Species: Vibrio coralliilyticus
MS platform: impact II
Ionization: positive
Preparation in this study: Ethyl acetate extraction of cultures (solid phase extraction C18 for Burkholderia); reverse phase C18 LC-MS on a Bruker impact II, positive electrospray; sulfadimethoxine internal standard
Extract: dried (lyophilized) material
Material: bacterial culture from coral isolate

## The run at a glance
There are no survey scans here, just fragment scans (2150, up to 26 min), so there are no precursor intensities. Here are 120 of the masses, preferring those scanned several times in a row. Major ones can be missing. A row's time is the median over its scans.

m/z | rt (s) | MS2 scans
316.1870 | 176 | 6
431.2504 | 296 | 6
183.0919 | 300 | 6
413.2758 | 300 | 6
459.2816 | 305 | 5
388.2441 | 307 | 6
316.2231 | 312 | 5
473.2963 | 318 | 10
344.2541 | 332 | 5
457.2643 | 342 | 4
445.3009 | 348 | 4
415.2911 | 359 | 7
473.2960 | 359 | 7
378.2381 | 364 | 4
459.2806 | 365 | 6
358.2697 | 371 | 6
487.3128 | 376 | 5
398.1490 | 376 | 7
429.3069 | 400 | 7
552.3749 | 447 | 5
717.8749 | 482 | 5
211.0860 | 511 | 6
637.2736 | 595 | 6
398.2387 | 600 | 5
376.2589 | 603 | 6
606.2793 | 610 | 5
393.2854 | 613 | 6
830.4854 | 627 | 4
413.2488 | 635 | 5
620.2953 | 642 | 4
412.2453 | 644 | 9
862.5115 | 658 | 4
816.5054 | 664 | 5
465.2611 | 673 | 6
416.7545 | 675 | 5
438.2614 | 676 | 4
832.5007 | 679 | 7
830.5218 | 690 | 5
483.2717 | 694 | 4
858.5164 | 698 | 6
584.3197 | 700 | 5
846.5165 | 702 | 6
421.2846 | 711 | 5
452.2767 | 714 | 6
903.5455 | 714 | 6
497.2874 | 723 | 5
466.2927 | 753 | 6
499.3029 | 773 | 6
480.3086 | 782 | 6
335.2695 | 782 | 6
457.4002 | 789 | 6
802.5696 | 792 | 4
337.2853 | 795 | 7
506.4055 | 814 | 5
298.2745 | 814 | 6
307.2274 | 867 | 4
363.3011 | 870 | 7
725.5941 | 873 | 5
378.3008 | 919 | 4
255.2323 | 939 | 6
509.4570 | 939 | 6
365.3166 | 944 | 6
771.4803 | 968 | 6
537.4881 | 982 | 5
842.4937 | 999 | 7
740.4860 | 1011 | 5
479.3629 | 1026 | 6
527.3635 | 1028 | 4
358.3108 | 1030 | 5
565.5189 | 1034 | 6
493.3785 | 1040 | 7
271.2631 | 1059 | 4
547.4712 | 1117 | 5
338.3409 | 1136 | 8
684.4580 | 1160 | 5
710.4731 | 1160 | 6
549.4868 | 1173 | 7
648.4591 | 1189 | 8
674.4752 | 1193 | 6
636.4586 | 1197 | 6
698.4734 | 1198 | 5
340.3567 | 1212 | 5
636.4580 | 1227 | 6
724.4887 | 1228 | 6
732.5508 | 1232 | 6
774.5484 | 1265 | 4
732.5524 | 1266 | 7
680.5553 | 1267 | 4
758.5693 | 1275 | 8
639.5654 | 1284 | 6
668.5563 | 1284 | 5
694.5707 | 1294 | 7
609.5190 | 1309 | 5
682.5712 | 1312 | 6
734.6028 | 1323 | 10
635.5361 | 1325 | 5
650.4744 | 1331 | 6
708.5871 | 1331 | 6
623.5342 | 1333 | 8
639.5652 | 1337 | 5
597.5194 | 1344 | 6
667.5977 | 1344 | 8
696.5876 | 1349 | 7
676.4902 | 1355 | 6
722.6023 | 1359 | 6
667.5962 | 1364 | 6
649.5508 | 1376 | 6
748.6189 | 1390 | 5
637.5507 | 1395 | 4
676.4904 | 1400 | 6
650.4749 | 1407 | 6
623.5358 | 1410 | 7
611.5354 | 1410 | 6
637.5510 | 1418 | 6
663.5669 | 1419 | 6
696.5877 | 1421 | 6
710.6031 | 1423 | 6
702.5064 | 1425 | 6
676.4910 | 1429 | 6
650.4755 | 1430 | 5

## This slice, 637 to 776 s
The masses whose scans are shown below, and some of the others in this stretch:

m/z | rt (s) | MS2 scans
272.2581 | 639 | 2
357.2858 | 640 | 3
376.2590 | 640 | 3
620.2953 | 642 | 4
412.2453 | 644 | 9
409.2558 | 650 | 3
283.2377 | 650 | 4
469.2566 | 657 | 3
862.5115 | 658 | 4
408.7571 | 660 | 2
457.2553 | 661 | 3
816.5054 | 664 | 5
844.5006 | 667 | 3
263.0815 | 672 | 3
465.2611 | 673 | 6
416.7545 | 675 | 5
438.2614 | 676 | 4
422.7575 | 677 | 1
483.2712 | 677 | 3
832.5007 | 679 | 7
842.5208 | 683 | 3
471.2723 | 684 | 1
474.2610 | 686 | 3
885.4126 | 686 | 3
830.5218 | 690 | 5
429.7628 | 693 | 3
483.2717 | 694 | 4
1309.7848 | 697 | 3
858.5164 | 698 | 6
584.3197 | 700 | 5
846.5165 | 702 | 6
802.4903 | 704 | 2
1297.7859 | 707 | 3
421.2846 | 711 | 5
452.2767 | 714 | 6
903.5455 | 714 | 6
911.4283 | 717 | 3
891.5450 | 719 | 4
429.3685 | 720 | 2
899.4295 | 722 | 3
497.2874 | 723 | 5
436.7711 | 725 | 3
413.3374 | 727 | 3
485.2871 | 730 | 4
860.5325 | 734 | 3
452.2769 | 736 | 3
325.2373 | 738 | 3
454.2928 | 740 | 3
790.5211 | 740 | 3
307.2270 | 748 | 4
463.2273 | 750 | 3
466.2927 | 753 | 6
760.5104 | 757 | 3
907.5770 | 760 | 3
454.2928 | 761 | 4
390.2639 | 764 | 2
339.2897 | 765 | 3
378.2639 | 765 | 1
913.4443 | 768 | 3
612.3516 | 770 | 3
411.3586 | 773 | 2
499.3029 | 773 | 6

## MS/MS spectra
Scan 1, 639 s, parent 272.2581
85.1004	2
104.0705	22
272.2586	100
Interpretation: Likely 2-(Dodecyldimethylammonio)acetate, CCCCCCCCCCCC[N+](C)(C)CC(=O)[O-] or a close isomer (C16H33NO2, [M+H]+). Confidence 0.79. Class: Carboxylic acids and derivatives.
Peak assignments: 85.1004 C6H13+ loss of C10H21NO2; 104.0705 C4H10NO2+ loss of C12H24; 272.2586 C16H34NO2+ precursor

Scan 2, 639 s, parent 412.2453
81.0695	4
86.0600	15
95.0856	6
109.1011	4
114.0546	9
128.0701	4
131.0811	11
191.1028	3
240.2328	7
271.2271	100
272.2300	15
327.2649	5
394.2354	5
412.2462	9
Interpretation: Lipid: LPE 13:0 (C18H38NO7P, [M+H]+). Branching and the place of the chain on the backbone are not determined.
Peak assignments: 86.0600 C4H8NO+; 95.0856 C7H11+; 114.0546 C5H8NO2+; 240.2328 C15H30NO+ loss of C3H9O6P; 271.2271 C16H31O3+ loss of C2H8NO4P; 394.2354 C18H37NO6P+ loss of H2O; 412.2462 C18H39NO7P+ precursor

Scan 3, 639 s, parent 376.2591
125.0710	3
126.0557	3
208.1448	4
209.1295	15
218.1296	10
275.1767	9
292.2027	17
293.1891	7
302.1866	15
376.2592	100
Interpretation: Likely CC(C)(C)C(=O)Nc1cc(NC(=O)C(C)(C)C)cc(NC(=O)C(C)(C)C)c1 (C21H33N3O3, [M+H]+). Confidence 0.70. Class: Benzene and substituted derivatives.
Peak assignments: 125.0710 C6H9N2O+; 126.0557 C6H8NO2+; 208.1448 C11H18N3O+ loss of C10H16O2; 209.1295 C11H17N2O2+ loss of C10H17NO; 218.1296 C12H16N3O+ loss of C9H18O2; 275.1767 C16H23N2O2+ from *c1cc(NC(=O)C(C)(C)C)cc(NC(=O)C(C)(C)C)c1; 292.2027 C16H26N3O2+ from *Nc1cc(NC(=O)C(C)(C)C)cc(NC(=O)C(C)(C)C)c1; 302.1866 C17H24N3O2+ loss of C4H10O; 376.2592 C21H34N3O3+ precursor
Structure candidates for C21H33N3O3 [M+H]+, most likely first: CC(C)(C)C(=O)Nc1cc(NC(=O)C(C)(C)C)cc(NC(=O)C(C)(C)C)c1: 0.70; something else: 0.30

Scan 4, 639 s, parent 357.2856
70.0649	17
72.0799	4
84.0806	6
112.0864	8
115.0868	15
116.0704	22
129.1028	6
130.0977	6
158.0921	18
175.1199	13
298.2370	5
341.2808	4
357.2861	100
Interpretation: [M+H]+ of C18H36N4O3. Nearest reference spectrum Arg-C12:0, C(CN=C(N)N)CC(NC(=O)CCCCCCCCCCC)C(=O)O; the fit is partial, so an isomer is as likely. Chain isomers are possible. Belongs to Carboxylic acids and derivatives.
Peak assignments: 70.0649 C4H8N+; 72.0799 C4H10N+; 112.0864 C5H10N3+; 115.0868 C5H11N2O+; 116.0704 C5H10NO2+; 130.0977 C5H12N3O+; 158.0921 C6H12N3O2+ loss of C12H25NO; 175.1199 C6H15N4O2+ loss of C12H22O; 298.2370 C17H32NO3+ loss of CH5N3; 357.2861 C18H37N4O3+ precursor

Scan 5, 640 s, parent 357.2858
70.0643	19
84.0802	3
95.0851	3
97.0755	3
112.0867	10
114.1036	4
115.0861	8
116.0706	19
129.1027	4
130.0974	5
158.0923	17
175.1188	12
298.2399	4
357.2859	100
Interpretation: Tentative: Arg-C12:0 (C18H36N4O3, [M+H]+), N(CCCC(NC(=O)CCCCCCCCCCC)C(=O)O)=C(N)N, or a close isomer. Branching and double-bond position are not determined by this spectrum. Belongs to Organic acids and derivatives / Carboxylic acids and derivatives.
Peak assignments: 70.0643 C4H8N+; 95.0851 C7H11+; 97.0755 C5H9N2+; 112.0867 C5H10N3+; 115.0861 C5H11N2O+; 116.0706 C5H10NO2+; 130.0974 C5H12N3O+; 158.0923 C6H12N3O2+ loss of C12H25NO; 175.1188 C6H15N4O2+ loss of C12H22O; 298.2399 C17H32NO3+ loss of CH5N3; 357.2859 C18H37N4O3+ precursor

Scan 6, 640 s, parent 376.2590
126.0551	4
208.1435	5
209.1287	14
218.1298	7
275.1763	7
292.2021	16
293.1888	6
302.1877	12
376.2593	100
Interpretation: [M+H]+ of C21H33N3O3; best candidate, uncertain: CC(C)(C)C(=O)Nc1cc(NC(=O)C(C)(C)C)cc(NC(=O)C(C)(C)C)c1. Confidence 0.70. Class: Benzene and substituted derivatives.
Peak assignments: 126.0551 C6H8NO2+; 208.1435 C11H18N3O+ loss of C10H16O2; 209.1287 C11H17N2O2+ loss of C10H17NO; 275.1763 C16H23N2O2+ loss of C5H11NO; 292.2021 C16H26N3O2+ loss of C5H8O; 376.2593 C21H34N3O3+ precursor
Structure candidates for C21H33N3O3 [M+H]+, most likely first: CC(C)(C)C(=O)Nc1cc(NC(=O)C(C)(C)C)cc(NC(=O)C(C)(C)C)c1: 0.70; something else: 0.30

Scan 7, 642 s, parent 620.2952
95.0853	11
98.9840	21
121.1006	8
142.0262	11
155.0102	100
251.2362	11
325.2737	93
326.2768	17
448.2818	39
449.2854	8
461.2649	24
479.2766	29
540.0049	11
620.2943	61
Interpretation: Losses from the precursor: C2H8NO4P to 479.2766. Fragments with one fitting formula: 95.0853 C7H11+. No formula scored well. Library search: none.

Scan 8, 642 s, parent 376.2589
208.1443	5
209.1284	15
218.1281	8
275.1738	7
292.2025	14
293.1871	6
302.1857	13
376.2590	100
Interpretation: [M+H]+ of C21H33N3O3; best candidate, uncertain: CC(C)(C)C(=O)Nc1cc(NC(=O)C(C)(C)C)cc(NC(=O)C(C)(C)C)c1. Confidence 0.70. Class: Benzene and substituted derivatives.
Peak assignments: 208.1443 C11H18N3O+ loss of C10H16O2; 209.1284 C11H17N2O2+ loss of C10H17NO; 218.1281 C12H16N3O+ loss of C9H18O2; 275.1738 C16H23N2O2+ loss of C5H11NO; 292.2025 C16H26N3O2+ loss of C5H8O; 293.1871 C16H25N2O3+ loss of C5H9N; 302.1857 C17H24N3O2+ loss of C4H10O; 376.2590 C21H34N3O3+ precursor
Structure candidates for C21H33N3O3 [M+H]+, most likely first: CC(C)(C)C(=O)Nc1cc(NC(=O)C(C)(C)C)cc(NC(=O)C(C)(C)C)c1: 0.70; something else: 0.30

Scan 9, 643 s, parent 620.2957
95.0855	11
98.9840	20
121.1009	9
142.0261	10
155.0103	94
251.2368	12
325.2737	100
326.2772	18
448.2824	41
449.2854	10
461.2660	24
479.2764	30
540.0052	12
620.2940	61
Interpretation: Losses from the precursor: C2H8NO4P to 479.2764. Fragments with one fitting formula: 121.1009 C9H13+, 95.0855 C7H11+. No formula scored well. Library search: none.

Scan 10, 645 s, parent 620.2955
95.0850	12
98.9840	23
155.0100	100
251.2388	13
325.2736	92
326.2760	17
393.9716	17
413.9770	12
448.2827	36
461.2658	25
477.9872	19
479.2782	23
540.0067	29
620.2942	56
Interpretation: Losses from the precursor: C2H8NO4P to 479.2782. No formula scored well. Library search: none.

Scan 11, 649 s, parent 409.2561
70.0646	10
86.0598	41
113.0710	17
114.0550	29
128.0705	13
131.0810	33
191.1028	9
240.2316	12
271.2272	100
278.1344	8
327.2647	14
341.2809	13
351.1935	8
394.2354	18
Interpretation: Fragments with one fitting formula: 114.0550 C5H8NO2+, 113.0710 C5H9N2O+, 86.0598 C4H8NO+, 70.0646 C4H8N+. No formula scored well. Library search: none.

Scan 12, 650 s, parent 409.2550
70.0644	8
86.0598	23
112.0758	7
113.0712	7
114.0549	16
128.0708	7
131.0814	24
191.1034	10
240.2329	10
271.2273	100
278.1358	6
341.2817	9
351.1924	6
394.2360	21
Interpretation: Fragments with one fitting formula: 114.0549 C5H8NO2+, 113.0712 C5H9N2O+, 86.0598 C4H8NO+, 70.0644 C4H8N+. No formula scored well. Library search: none.

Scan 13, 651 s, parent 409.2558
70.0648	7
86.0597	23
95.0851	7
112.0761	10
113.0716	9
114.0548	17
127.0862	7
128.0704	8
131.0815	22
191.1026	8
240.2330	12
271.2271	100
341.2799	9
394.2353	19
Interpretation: Fragments with one fitting formula: 114.0548 C5H8NO2+, 113.0716 C5H9N2O+, 86.0597 C4H8NO+, 70.0648 C4H8N+. No formula scored well. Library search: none.

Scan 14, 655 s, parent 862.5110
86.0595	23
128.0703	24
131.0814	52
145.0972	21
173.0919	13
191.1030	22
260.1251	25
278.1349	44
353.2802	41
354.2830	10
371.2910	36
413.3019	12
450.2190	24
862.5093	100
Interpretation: C39H72N7O14+; most likely C39H71N7O14 as [M+H]+. No structure assigned. Confidence 0.82.
Peak assignments: 86.0595 C4H8NO+; 128.0703 C6H10NO2+; 131.0814 C5H11N2O2+; 145.0972 C6H13N2O2+; 173.0919 C7H13N2O3+; 353.2802 C20H37N2O3+; 862.5093 C39H72N7O14+ precursor
Structure candidates for C39H71N7O14 [M+H]+, most likely first: CCCCCCCCCCCCC(O)CC(=O)NC(CCCN(O)C(C)=O)C(=O)NC(CCCN(O)C(C)=O)C(=O)NC(CO)C(=O)NC(CCCN(O)C(C)=O)C(=O)O (in silico): 0.15; something else: 0.85

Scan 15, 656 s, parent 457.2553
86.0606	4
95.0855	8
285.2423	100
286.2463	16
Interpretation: Tentatively the lipid LPG 14:0 (C20H41O9P, [M+H]+). This scan alone may not settle the call. Confidence 0.62.
Peak assignments: 95.0855 C7H11+; 285.2423 C17H33O3+ loss of C3H9O6P

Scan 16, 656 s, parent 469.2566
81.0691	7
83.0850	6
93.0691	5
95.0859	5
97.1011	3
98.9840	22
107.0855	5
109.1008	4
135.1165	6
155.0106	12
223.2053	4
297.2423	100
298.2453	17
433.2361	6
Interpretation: C21H42O9P+; most likely C21H41O9P as [M+H]+. No structure assigned. Confidence 0.99. Class: Glycerophospholipids.
Peak assignments: 81.0691 C6H9+; 83.0850 C6H11+; 93.0691 C7H9+; 95.0859 C7H11+; 98.9840 H4O4P+; 107.0855 C8H11+; 135.1165 C10H15+; 155.0106 C3H8O5P+; 223.2053 C15H27O+; 297.2423 C18H33O3+ loss of C3H9O6P; 433.2361 C21H38O7P+ loss of 2 H2O

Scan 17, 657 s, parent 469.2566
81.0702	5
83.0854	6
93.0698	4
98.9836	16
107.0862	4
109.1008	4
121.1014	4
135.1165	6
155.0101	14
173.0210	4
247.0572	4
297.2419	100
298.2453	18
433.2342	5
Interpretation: C21H42O9P+; most likely C21H41O9P as [M+H]+. No structure assigned. Confidence 0.99. Class: Glycerophospholipids.
Peak assignments: 81.0702 C6H9+; 83.0854 C6H11+; 93.0698 C7H9+; 98.9836 H4O4P+; 109.1008 C8H13+; 121.1014 C9H13+; 135.1165 C10H15+; 155.0101 C3H8O5P+; 173.0210 C3H10O6P+; 297.2419 C18H33O3+ loss of C3H9O6P; 433.2342 C21H38O7P+ loss of 2 H2O

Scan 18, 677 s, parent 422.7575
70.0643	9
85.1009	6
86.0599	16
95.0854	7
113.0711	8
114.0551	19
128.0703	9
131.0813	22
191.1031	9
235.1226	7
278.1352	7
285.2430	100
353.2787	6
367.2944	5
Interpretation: Fragments with one fitting formula: 114.0551 C5H8NO2+, 113.0711 C5H9N2O+, 95.0854 C7H11+, 86.0599 C4H8NO+, 85.1009 C6H13+, 70.0643 C4H8N+. No formula scored well. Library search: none.

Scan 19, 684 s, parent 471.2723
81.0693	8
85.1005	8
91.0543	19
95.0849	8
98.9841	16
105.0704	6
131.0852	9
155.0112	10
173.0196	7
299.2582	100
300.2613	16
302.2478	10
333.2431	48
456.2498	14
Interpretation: Tentatively the lipid LPG 15:0 (C21H43O9P, [M+H]+). Confidence 0.61.
Peak assignments: 81.0693 C6H9+; 85.1005 C6H13+; 91.0543 C7H7+; 95.0849 C7H11+; 98.9841 H4O4P+; 105.0704 C8H9+; 131.0852 C10H11+; 155.0112 C3H8O5P+; 173.0196 C3H10O6P+; 299.2582 C18H35O3+ loss of C3H9O6P

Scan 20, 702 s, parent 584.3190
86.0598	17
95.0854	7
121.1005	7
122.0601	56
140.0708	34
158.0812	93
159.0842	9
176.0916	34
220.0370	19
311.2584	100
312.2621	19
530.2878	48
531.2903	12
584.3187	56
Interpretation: C26H51NO11P+; most likely C26H50NO11P as [M+H]+. No structure assigned. Confidence 0.71.
Peak assignments: 86.0598 C4H8NO+; 95.0854 C7H11+; 121.1005 C9H13+; 122.0601 C7H8NO+; 140.0708 C7H10NO2+; 158.0812 C7H12NO3+; 176.0916 C7H14NO4+; 220.0370 C7H11NO5P+; 311.2584 C19H35O3+; 530.2878 C26H45NO8P+ loss of 3 H2O; 584.3187 C26H51NO11P+ precursor

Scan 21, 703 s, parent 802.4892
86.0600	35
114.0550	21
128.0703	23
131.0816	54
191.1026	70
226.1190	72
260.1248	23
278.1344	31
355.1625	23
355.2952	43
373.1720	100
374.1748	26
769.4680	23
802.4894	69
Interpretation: Fragments with one fitting formula: 114.0550 C5H8NO2+, 86.0600 C4H8NO+. No formula scored well. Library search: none.

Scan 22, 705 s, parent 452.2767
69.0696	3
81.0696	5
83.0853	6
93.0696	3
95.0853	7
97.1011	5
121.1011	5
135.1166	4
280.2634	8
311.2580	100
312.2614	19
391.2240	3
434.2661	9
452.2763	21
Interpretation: LPE 16:1, C21H42NO7P, [M+H]+; lysophosphatidylethanolamine by its class-specific fragments. Double-bond position and branching are not determined.
Peak assignments: 81.0696 C6H9+; 83.0853 C6H11+; 95.0853 C7H11+; 97.1011 C7H13+; 121.1011 C9H13+; 280.2634 C18H34NO+ loss of C3H9O6P; 311.2580 C19H35O3+ loss of C2H8NO4P; 434.2661 C21H41NO6P+ loss of H2O; 452.2763 C21H43NO7P+ precursor

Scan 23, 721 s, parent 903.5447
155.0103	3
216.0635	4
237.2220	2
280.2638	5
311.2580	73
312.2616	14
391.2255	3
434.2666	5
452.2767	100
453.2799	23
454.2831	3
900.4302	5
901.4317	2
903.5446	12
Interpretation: This mass peaks at the same time as that of scan 22, and together they fit one molecule, C21H42NO7P, as [M+H]+ there and [2M+H]+ here. The ion is then C42H85N2O14P2+.
Peak assignments: 280.2638 C18H34NO+; 311.2580 C19H35O3+; 903.5446 C42H85N2O14P2+ precursor

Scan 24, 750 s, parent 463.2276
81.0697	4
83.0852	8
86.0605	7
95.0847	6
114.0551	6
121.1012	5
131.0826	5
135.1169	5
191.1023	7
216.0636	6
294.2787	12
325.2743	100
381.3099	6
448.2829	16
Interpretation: Fragments with one fitting formula: 135.1169 C10H15+, 114.0551 C5H8NO2+, 86.0605 C4H8NO+, 83.0852 C6H11+. No formula scored well. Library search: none.

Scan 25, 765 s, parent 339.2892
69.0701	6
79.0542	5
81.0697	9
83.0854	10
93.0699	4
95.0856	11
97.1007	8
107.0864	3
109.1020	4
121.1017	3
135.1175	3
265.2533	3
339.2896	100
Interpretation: Composition C21H39O3+; not identified further. Confidence 1.00. Class: Glycerolipids.
Peak assignments: 69.0701 C5H9+; 79.0542 C6H7+; 81.0697 C6H9+; 83.0854 C6H11+; 93.0699 C7H9+; 95.0856 C7H11+; 97.1007 C7H13+; 107.0864 C8H11+; 109.1020 C8H13+; 121.1017 C9H13+; 135.1175 C10H15+; 265.2533 C18H33O+ loss of C3H6O2; 339.2896 C21H39O3+ precursor

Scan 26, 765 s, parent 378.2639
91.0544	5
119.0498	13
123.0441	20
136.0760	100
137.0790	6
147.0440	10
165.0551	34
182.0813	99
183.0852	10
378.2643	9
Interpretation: Putatively Tyr-C13:0 (C22H35NO4, [M+H]+): CCCCCCCCCCCCC(=O)NC(Cc1ccc(O)cc1)C(=O)O Chain, branch and double-bond positions are not determined. (Organic acids and derivatives / Carboxylic acids and derivatives).
Peak assignments: 91.0544 C7H7+; 119.0498 C8H7O+; 123.0441 C7H7O2+; 136.0760 C8H10NO+; 147.0440 C9H7O2+; 165.0551 C9H9O3+; 182.0813 C9H12NO3+ loss of C13H24O; 378.2643 C22H36NO4+ precursor

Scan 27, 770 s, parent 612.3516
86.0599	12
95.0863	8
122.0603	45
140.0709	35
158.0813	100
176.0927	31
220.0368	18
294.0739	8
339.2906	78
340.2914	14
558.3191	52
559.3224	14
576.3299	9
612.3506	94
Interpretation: Losses from the precursor: 3 H2O to 558.3191. Fragments with one fitting formula: 95.0863 C7H11+, 86.0599 C4H8NO+. No formula scored well. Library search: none.

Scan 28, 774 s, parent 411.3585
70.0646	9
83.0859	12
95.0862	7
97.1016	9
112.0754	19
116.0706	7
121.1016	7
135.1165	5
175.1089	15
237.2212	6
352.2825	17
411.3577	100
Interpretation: Tentative composition C24H47N2O3+. Confidence 0.73.
Peak assignments: 70.0646 C4H8N+; 83.0859 C6H11+; 95.0862 C7H11+; 97.1016 C7H13+; 112.0754 C6H10NO+; 116.0706 C5H10NO2+; 121.1016 C9H13+; 135.1165 C10H15+; 175.1089 C7H15N2O3+; 237.2212 C16H29O+ loss of C8H18N2O2; 352.2825 C21H38NO3+ loss of C3H9N; 411.3577 C24H47N2O3+ precursor

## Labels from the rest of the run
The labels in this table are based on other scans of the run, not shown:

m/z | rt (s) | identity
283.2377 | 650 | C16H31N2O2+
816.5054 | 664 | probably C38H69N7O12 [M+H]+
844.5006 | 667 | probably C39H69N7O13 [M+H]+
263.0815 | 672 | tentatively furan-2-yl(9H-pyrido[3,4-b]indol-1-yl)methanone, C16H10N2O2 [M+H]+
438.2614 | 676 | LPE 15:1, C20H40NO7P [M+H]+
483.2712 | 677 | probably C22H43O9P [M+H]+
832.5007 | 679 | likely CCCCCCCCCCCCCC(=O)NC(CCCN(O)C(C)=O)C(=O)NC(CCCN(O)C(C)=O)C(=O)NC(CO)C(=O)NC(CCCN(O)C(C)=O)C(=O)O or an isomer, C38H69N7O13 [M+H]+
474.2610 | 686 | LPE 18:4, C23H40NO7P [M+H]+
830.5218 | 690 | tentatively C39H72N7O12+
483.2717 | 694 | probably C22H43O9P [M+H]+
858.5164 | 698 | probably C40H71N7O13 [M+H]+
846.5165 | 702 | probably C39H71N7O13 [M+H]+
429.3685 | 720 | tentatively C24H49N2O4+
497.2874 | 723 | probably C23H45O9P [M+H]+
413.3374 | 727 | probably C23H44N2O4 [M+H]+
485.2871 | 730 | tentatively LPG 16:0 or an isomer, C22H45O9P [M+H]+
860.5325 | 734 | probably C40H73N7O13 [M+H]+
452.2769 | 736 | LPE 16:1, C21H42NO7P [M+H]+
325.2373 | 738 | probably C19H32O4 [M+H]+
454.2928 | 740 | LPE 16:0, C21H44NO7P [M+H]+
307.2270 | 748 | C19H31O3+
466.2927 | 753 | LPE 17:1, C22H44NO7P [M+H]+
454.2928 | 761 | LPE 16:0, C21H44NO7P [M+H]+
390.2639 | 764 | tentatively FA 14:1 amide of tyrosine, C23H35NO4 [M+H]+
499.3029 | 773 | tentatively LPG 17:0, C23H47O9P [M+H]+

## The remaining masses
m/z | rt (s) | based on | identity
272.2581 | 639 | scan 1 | likely 2-(Dodecyldimethylammonio)acetate or an isomer, C16H33NO2 [M+H]+, usually a lab contaminant
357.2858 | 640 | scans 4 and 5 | tentatively Arg-C12:0 or an isomer, C18H36N4O3 [M+H]+
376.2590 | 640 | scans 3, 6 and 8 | likely CC(C)(C)C(=O)Nc1cc(NC(=O)C(C)(C)C)cc(NC(=O)C(C)(C)C)c1, C21H33N3O3 [M+H]+, usually a lab contaminant
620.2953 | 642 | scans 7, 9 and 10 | unassigned
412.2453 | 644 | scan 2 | LPE 13:0, C18H38NO7P [M+H]+
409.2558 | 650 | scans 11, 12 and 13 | unassigned
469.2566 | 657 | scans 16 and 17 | probably C21H41O9P [M+H]+
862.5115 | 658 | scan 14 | probably C39H71N7O14 [M+H]+
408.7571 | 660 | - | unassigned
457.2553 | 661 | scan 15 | tentatively LPG 14:0, C20H41O9P [M+H]+
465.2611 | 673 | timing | probably [M+H-H2O]+ of the molecule that gives 483.2712 (C22H43O9P)
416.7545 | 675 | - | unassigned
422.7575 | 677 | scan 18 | unassigned
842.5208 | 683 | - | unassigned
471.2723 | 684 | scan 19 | tentatively LPG 15:0, C21H43O9P [M+H]+
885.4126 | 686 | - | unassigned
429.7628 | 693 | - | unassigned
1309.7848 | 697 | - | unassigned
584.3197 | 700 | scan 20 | probably C26H50NO11P [M+H]+
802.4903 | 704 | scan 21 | unassigned
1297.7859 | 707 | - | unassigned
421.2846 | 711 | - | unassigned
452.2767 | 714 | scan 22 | LPE 16:1, C21H42NO7P [M+H]+
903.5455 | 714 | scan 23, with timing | probably [2M+H]+ of the molecule that gives 452.2767 (LPE 16:1)
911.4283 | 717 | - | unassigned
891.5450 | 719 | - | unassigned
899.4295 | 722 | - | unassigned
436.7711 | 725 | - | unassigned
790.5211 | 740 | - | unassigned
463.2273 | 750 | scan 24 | unassigned
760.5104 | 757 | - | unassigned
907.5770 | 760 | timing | probably [2M+H]+ of the molecule that gives 454.2928 (LPE 16:0)
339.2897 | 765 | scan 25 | C21H39O3+
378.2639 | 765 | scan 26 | putatively Tyr-C13:0 or an isomer, C22H35NO4 [M+H]+
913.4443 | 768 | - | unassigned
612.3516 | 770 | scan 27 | unassigned
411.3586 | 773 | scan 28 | tentatively C24H47N2O3+

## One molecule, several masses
- At 677 s, 2 masses probably come from one molecule, C22H43O9P: 483.2712 [M+H]+ and 465.2611 [M+H-H2O]+.
- At 714 s, 2 masses probably come from one molecule, LPE 16:1 (C21H42NO7P): 452.2767 [M+H]+ and 903.5455 [2M+H]+.
- At 761 s, 2 masses probably come from one molecule, LPE 16:0 (C21H44NO7P): 454.2928 [M+H]+ and 907.5770 [2M+H]+.